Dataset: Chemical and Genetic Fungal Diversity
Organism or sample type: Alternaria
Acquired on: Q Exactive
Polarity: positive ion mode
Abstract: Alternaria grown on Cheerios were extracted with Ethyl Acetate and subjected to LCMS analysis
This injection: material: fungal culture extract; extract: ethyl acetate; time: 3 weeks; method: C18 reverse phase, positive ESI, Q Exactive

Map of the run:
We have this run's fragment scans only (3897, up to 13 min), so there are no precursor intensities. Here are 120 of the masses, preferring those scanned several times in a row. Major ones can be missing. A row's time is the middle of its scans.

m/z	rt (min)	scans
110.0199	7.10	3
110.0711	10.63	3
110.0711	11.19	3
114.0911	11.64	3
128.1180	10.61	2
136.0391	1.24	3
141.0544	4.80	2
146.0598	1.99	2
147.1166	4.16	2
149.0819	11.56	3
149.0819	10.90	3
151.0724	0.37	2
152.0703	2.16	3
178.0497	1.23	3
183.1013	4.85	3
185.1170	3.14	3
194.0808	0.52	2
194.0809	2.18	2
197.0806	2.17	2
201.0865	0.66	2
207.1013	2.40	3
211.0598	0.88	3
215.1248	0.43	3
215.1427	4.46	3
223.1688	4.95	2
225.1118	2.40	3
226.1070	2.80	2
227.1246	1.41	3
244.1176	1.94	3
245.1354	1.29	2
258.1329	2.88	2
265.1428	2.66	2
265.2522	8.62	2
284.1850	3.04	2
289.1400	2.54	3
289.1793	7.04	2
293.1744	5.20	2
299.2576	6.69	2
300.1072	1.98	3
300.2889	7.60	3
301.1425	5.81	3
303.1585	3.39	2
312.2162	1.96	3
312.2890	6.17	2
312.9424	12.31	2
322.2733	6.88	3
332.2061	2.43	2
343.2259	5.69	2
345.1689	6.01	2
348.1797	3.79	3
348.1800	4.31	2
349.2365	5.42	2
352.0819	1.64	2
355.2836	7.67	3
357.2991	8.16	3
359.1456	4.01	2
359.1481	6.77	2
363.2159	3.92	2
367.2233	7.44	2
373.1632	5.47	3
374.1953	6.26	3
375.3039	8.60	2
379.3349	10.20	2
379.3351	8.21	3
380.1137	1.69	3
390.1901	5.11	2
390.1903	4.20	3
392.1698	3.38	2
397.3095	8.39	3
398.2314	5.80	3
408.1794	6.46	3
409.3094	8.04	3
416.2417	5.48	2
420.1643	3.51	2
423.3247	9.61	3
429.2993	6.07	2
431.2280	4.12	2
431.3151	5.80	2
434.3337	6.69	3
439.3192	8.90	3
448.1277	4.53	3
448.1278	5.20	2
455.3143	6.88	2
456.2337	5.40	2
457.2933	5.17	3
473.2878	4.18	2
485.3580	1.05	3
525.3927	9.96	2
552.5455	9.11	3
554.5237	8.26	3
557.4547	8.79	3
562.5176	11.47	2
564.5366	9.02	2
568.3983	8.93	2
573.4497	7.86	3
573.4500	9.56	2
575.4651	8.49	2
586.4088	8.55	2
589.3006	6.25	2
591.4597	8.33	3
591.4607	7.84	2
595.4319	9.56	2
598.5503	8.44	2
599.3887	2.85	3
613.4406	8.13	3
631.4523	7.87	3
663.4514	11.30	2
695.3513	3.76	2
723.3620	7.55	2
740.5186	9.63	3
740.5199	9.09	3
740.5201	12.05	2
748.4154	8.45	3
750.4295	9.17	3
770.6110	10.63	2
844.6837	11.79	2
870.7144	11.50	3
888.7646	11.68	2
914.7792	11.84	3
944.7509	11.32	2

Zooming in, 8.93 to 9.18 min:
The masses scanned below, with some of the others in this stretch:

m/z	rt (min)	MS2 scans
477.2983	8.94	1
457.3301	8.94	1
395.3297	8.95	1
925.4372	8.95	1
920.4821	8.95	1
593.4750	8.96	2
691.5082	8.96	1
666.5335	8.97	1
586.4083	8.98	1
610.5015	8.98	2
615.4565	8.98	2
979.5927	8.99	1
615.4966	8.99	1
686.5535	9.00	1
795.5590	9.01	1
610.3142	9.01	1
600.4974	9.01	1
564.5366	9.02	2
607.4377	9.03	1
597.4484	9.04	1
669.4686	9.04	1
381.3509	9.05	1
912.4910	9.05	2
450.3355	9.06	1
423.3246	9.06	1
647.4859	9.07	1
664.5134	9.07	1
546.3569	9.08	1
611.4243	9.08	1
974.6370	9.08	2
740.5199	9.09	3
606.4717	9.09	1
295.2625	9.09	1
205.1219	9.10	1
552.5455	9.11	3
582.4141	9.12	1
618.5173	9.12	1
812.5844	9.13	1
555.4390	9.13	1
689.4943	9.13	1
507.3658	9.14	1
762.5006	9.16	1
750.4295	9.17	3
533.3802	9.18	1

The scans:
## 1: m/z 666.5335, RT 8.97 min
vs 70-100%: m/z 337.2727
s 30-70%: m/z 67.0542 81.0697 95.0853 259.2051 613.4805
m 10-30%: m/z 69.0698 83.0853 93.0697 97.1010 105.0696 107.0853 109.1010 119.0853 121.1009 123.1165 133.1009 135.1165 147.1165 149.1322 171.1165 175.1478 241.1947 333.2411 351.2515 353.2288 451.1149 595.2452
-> Fragments with one fitting formula: 171.1165 C13H15+, 149.1322 C11H17+, 135.1165 C10H15+, 123.1165 C9H15+, 119.0853 C9H11+, 109.1010 C8H13+, 107.0853 C8H11+, 105.0696 C8H9+, 97.1010 C7H13+, 95.0853 C7H11+, 93.0697 C7H9+, 83.0853 C6H11+, 81.0697 C6H9+, 69.0698 C5H9+, 67.0542 C5H7+.

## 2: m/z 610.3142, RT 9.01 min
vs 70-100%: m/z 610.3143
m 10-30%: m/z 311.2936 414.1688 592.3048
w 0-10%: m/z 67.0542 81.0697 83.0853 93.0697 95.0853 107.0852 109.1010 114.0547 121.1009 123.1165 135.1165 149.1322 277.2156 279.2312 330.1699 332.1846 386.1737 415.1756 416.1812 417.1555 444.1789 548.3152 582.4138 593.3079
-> Mass differences fit H2O to 592.3048. Fragments with one fitting formula: 149.1322 C11H17+, 135.1165 C10H15+, 123.1165 C9H15+, 114.0547 C5H8NO2+, 109.1010 C8H13+, 107.0852 C8H11+, 95.0853 C7H11+, 93.0697 C7H9+, 83.0853 C6H11+, 81.0697 C6H9+, 67.0542 C5H7+.

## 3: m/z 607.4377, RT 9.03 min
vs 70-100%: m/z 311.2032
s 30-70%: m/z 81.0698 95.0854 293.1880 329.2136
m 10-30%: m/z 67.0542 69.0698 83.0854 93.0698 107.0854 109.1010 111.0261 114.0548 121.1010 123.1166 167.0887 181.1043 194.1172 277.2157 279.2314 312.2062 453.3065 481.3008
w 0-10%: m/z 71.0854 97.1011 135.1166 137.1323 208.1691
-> Fragments with one fitting formula: 137.1323 C10H17+, 135.1166 C10H15+, 123.1166 C9H15+, 114.0548 C5H8NO2+, 109.1010 C8H13+, 107.0854 C8H11+, 97.1011 C7H13+, 95.0854 C7H11+, 93.0698 C7H9+, 83.0854 C6H11+, 81.0698 C6H9+, 71.0854 C5H11+, 69.0698 C5H9+, 67.0542 C5H7+.

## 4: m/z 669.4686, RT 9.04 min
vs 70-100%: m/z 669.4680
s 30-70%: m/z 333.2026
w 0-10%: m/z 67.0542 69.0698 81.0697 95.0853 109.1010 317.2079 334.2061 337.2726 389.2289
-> Tentative composition C39H66NaO7+.
Fragment ions:
  67.0542 C5H7+
  69.0698 C5H9+
  81.0697 C6H9+
  95.0853 C7H11+
  109.1010 C8H13+
  317.2079 C18H30NaO3+
  333.2026 C18H30NaO4+
  337.2726 C21H37O3+
  389.2289 C21H34NaO5+
  669.4680 C39H66NaO7+ (precursor)

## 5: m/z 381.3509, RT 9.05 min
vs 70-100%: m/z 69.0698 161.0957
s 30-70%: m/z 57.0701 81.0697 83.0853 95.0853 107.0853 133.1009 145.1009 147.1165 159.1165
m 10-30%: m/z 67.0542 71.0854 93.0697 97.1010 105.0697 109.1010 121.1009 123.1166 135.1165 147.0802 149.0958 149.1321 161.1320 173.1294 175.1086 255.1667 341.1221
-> Likely formula C28H48O2 ([M+H-2H2O]+, ion C28H45+). Class: Steroids and steroid derivatives.
Fragment ions:
  57.0701 C4H9+
  67.0542 C5H7+
  69.0698 C5H9+
  71.0854 C5H11+
  81.0697 C6H9+
  83.0853 C6H11+
  93.0697 C7H9+
  95.0853 C7H11+
  97.1010 C7H13+
  105.0697 C8H9+
  107.0853 C8H11+
  109.1010 C8H13+
  123.1166 C9H15+
  135.1165 C10H15+
  145.1009 C11H13+
  149.1321 C11H17+
  159.1165 C12H15+
  161.1320 C12H17+

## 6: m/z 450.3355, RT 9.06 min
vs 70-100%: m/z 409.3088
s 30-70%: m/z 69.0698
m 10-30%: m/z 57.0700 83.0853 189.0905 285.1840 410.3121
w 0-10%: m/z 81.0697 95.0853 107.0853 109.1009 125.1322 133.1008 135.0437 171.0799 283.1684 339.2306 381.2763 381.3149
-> Tentative composition C30H44NO2+. Another ion of the same compound would help confirm this.
Fragment ions:
  57.0700 C4H9+
  69.0698 C5H9+
  81.0697 C6H9+
  83.0853 C6H11+
  95.0853 C7H11+
  107.0853 C8H11+
  109.1009 C8H13+
  125.1322 C9H17+
  135.0437 C8H7O2+
  171.0799 C12H11O+
  189.0905 C12H13O2+
  283.1684 C19H23O2+
  285.1840 C19H25O2+
  339.2306 C23H31O2+
  381.3149 C27H41O+
  409.3088 C28H41O2+

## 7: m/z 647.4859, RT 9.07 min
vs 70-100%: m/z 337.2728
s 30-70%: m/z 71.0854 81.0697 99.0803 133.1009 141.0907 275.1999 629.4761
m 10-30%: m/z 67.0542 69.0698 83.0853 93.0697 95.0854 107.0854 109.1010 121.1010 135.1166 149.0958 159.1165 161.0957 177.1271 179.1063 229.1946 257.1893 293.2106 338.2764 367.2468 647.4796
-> Level 4: C39H66O7 | [M+H]+.
Fragment ions:
  67.0542 C5H7+
  69.0698 C5H9+
  71.0854 C5H11+
  81.0697 C6H9+
  83.0853 C6H11+
  93.0697 C7H9+
  95.0854 C7H11+
  99.0803 C6H11O+
  107.0854 C8H11+
  109.1010 C8H13+
  135.1166 C10H15+
  141.0907 C8H13O2+
  149.0958 C10H13O+
  159.1165 C12H15+
  161.0957 C11H13O+
  177.1271 C12H17O+
  179.1063 C11H15O2+
  229.1946 C17H25+
  257.1893 C18H25O+
  275.1999 C18H27O2+
  293.2106 C18H29O3+
  337.2728 C21H37O3+
  367.2468 C21H35O5+
  629.4761 C39H65O6+
  647.4796 C39H67O7+ (precursor)

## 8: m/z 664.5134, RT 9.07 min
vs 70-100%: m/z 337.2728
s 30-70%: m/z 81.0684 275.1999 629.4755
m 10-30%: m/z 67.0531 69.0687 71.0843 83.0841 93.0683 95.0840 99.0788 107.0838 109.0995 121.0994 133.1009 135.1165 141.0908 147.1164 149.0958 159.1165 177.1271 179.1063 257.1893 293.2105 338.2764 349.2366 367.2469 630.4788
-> Elutes with scan 7, and together they fit one molecule, C39H66O7, as [M+H]+ there and [M+NH4]+ here. That would make the ion C39H70NO7+.
Fragment ions:
  135.1165 C10H15+
  141.0908 C8H13O2+
  149.0958 C10H13O+
  159.1165 C12H15+
  177.1271 C12H17O+
  179.1063 C11H15O2+
  257.1893 C18H25O+
  275.1999 C18H27O2+
  293.2105 C18H29O3+
  337.2728 C21H37O3+
  349.2366 C21H33O4+
  367.2469 C21H35O5+
  629.4755 C39H65O6+

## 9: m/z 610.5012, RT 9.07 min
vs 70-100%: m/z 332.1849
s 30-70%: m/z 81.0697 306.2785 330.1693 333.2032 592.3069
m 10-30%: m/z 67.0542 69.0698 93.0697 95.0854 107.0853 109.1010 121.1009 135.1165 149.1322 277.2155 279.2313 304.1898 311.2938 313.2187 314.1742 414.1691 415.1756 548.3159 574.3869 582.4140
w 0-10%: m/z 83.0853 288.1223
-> Tentative composition C36H68NO6+. A better scan would help confirm this.

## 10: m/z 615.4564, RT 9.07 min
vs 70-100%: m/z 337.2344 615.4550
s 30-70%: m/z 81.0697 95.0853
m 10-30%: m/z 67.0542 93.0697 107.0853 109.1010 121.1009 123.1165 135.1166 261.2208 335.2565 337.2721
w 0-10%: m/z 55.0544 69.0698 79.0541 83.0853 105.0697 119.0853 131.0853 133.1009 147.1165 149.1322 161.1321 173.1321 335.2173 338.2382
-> Tentative composition C36H64NaO6+. A better scan would help confirm this.
Fragment ions:
  55.0544 C4H7+
  67.0542 C5H7+
  69.0698 C5H9+
  79.0541 C6H7+
  81.0697 C6H9+
  83.0853 C6H11+
  93.0697 C7H9+
  95.0853 C7H11+
  105.0697 C8H9+
  107.0853 C8H11+
  109.1010 C8H13+
  119.0853 C9H11+
  123.1165 C9H15+
  131.0853 C10H11+
  135.1166 C10H15+
  149.1322 C11H17+
  161.1321 C12H17+
  173.1321 C13H17+
  261.2208 C18H29O+
  335.2565 C21H35O3+
  337.2344 C18H34NaO4+
  337.2721 C21H37O3+
  615.4550 C36H64NaO6+ (precursor)

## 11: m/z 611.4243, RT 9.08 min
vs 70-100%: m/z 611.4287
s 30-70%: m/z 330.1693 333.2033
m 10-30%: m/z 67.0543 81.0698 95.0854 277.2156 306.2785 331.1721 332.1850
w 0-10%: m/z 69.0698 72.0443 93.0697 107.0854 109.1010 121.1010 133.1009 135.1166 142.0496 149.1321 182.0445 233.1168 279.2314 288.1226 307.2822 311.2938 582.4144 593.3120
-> Tentative composition C33H59N2O8+.
Chance of each structure for C33H55NO8 [M+NH4]+:
  Discodermolide, C=CC=CC(C)C(OC(N)=O)C(C)C(O)C(C)CC(C)=CC(C)C(O)C(C)C=CC(O)CC1OC(=O)C(C)C(O)C1C, p=47%
  not listed, p=53%
Fragment ions:
  67.0543 C5H7+
  69.0698 C5H9+
  72.0443 C3H6NO+
  81.0698 C6H9+
  93.0697 C7H9+
  95.0854 C7H11+
  107.0854 C8H11+
  109.1010 C8H13+
  135.1166 C10H15+
  142.0496 C6H8NO3+
  149.1321 C11H17+
  182.0445 C8H8NO4+
  233.1168 C14H17O3+
  277.2156 C18H29O2+
  279.2314 C18H31O2+
  288.1226 C16H18NO4+
  306.2785 C20H36NO+
  311.2938 C20H39O2+
  330.1693 C19H24NO4+
  332.1850 C19H26NO4+
  611.4287 C33H59N2O8+ (precursor)

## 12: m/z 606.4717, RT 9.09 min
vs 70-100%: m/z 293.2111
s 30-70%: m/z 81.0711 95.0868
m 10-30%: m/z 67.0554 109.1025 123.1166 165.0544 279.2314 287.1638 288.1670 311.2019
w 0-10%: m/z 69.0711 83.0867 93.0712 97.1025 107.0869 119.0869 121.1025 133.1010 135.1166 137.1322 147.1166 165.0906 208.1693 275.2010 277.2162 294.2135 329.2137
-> Composition C36H64NO6+; not identified further. Another ion of the same compound would help confirm this.
Fragment ions:
  123.1166 C9H15+
  135.1166 C10H15+
  137.1322 C10H17+
  165.0544 C9H9O3+
  165.0906 C10H13O2+
  208.1693 C13H22NO+
  277.2162 C18H29O2+
  279.2314 C18H31O2+
  287.1638 C18H23O3+
  293.2111 C18H29O3+

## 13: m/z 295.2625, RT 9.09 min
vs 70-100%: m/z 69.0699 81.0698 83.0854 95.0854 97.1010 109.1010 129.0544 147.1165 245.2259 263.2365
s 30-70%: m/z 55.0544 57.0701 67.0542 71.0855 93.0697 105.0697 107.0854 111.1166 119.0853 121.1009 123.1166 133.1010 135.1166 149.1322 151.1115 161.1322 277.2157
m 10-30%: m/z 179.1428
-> Tentatively the lipid FA 18:1;O methyl ester (C19H36O3, [M+H-H2O]+).
Fragment ions:
  55.0544 C4H7+
  57.0701 C4H9+
  67.0542 C5H7+
  69.0699 C5H9+
  71.0855 C5H11+
  81.0698 C6H9+
  83.0854 C6H11+
  93.0697 C7H9+
  95.0854 C7H11+
  97.1010 C7H13+
  105.0697 C8H9+
  107.0854 C8H11+
  109.1010 C8H13+
  111.1166 C8H15+
  119.0853 C9H11+
  123.1166 C9H15+
  135.1166 C10H15+
  149.1322 C11H17+
  151.1115 C10H15O+
  161.1322 C12H17+
  179.1428 C12H19O+
  245.2259 C18H29+
  263.2365 C18H31O+

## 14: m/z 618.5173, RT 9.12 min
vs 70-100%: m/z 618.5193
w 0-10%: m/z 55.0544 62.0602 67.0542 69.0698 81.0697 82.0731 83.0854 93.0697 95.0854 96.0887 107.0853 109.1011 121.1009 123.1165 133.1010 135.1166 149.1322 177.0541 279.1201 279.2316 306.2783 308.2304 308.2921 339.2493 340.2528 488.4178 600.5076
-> Mass differences fit H2O to 600.5076. Fragments with one fitting formula: 149.1322 C11H17+, 135.1166 C10H15+, 123.1165 C9H15+, 109.1011 C8H13+, 107.0853 C8H11+, 95.0854 C7H11+, 93.0697 C7H9+, 83.0854 C6H11+, 81.0697 C6H9+, 69.0698 C5H9+, 67.0542 C5H7+, 62.0602 C2H8NO+, 55.0544 C4H7+.

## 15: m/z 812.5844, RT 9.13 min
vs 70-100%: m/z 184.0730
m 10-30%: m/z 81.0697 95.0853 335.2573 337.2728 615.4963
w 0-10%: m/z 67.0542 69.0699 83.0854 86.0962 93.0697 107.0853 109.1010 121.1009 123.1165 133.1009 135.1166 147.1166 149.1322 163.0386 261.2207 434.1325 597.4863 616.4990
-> Fragments with one fitting formula: 135.1166 C10H15+, 109.1010 C8H13+, 107.0853 C8H11+, 95.0853 C7H11+, 93.0697 C7H9+, 86.0962 C5H12N+, 81.0697 C6H9+, 69.0699 C5H9+, 67.0542 C5H7+.

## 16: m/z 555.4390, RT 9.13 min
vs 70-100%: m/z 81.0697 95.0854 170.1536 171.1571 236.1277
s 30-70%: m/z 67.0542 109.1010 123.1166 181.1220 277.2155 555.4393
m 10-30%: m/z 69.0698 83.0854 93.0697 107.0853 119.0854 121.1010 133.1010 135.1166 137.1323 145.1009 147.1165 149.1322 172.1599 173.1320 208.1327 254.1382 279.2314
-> Fragments with one fitting formula: 173.1320 C13H17+, 170.1536 C10H20NO+, 149.1322 C11H17+, 145.1009 C11H13+, 137.1323 C10H17+, 135.1166 C10H15+, 123.1166 C9H15+, 119.0854 C9H11+, 109.1010 C8H13+, 107.0853 C8H11+, 95.0854 C7H11+, 93.0697 C7H9+, 83.0854 C6H11+, 81.0697 C6H9+, 69.0698 C5H9+, 67.0542 C5H7+.

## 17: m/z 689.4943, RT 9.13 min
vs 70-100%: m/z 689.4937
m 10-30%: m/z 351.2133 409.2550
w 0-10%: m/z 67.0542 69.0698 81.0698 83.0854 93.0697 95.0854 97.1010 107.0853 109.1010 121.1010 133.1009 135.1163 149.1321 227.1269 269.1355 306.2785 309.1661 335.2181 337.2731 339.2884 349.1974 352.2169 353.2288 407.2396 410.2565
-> Tentative composition C39H70NaO8+. This spectrum alone may not be enough to confirm it.
Fragment ions:
  67.0542 C5H7+
  69.0698 C5H9+
  81.0698 C6H9+
  83.0854 C6H11+
  93.0697 C7H9+
  95.0854 C7H11+
  97.1010 C7H13+
  107.0853 C8H11+
  109.1010 C8H13+
  135.1163 C10H15+
  149.1321 C11H17+
  227.1269 C12H19O4+
  269.1355 C12H22NaO5+
  309.1661 C15H26NaO5+
  335.2181 C18H32NaO4+
  337.2731 C21H37O3+
  339.2884 C21H39O3+
  349.1974 C18H30NaO5+
  351.2133 C18H32NaO5+
  353.2288 C18H34NaO5+
  407.2396 C21H36NaO6+
  409.2550 C21H38NaO6+
  689.4937 C39H70NaO8+ (precursor)

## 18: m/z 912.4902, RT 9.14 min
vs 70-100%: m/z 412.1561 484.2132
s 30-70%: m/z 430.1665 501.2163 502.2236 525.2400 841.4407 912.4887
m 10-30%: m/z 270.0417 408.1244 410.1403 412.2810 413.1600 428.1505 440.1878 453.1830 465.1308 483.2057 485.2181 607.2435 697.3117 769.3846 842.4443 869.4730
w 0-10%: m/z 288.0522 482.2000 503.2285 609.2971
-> No annotation.

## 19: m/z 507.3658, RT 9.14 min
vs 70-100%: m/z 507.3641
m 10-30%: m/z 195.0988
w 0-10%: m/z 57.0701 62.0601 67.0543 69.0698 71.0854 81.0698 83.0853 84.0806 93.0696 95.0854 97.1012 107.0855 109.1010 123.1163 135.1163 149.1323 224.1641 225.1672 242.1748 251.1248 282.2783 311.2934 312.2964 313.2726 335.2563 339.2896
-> Fragments with one fitting formula: 149.1323 C11H17+, 135.1163 C10H15+, 123.1163 C9H15+, 109.1010 C8H13+, 107.0855 C8H11+, 97.1012 C7H13+, 95.0854 C7H11+, 93.0696 C7H9+, 84.0806 C5H10N+, 83.0853 C6H11+, 81.0698 C6H9+, 71.0854 C5H11+, 69.0698 C5H9+, 67.0543 C5H7+, 62.0601 C2H8NO+, 57.0701 C4H9+. Possible markers: 84.0806 (lysine or pipecolate immonium).

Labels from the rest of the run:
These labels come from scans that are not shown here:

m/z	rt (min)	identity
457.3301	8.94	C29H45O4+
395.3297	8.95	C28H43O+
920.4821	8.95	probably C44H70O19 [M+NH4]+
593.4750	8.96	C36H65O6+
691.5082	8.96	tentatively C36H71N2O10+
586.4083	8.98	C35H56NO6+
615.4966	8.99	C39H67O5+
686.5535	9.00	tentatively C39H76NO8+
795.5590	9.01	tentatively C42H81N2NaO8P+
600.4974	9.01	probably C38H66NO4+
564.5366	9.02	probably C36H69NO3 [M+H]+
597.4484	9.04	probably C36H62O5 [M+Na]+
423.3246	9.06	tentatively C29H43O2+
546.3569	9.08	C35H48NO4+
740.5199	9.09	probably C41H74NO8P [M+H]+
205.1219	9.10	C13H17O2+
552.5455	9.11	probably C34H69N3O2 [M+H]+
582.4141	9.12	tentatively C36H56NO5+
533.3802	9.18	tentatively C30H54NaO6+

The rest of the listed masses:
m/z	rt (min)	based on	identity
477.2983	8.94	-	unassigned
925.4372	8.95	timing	probably [M+Na]+ of the molecule that gives 920.4821 (C44H70O19)
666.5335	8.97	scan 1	unassigned
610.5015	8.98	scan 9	tentatively C36H68NO6+
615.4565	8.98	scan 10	tentatively C36H64NaO6+
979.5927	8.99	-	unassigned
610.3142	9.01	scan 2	unassigned
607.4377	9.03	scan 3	unassigned
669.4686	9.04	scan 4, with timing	probably [M+Na]+ of the molecule that gives 647.4859 (C39H66O7)
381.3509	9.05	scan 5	probably C28H48O2 [M+H-2H2O]+
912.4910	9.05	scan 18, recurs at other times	unassigned (perhaps background, or a peak's tail)
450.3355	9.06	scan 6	tentatively C30H44NO2+
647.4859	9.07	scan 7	probably C39H66O7 [M+H]+
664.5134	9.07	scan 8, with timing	probably [M+NH4]+ of the molecule that gives 647.4859 (C39H66O7)
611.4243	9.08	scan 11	tentatively C33H59N2O8+
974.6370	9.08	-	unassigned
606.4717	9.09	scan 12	probably C36H64NO6+
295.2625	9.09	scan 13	tentatively FA 18:1;O methyl ester, C19H36O3 [M+H-H2O]+
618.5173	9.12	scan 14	unassigned
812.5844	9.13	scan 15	unassigned
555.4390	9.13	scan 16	unassigned
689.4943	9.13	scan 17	tentatively C39H70NaO8+
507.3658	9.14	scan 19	unassigned
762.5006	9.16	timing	probably [M+Na]+ of the molecule that gives 740.5199 (C41H74NO8P)
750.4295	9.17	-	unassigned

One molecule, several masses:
- At 8.95 min, 2 masses probably come from one molecule, C44H70O19: 920.4821 [M+NH4]+ and 925.4372 [M+Na]+.
- At 9.07 min, 3 masses probably come from one molecule, C39H66O7: 647.4859 [M+H]+, 669.4686 [M+Na]+ and 664.5134 [M+NH4]+.
- At 9.09 min, 2 masses probably come from one molecule, C41H74NO8P: 740.5199 [M+H]+ and 762.5006 [M+Na]+.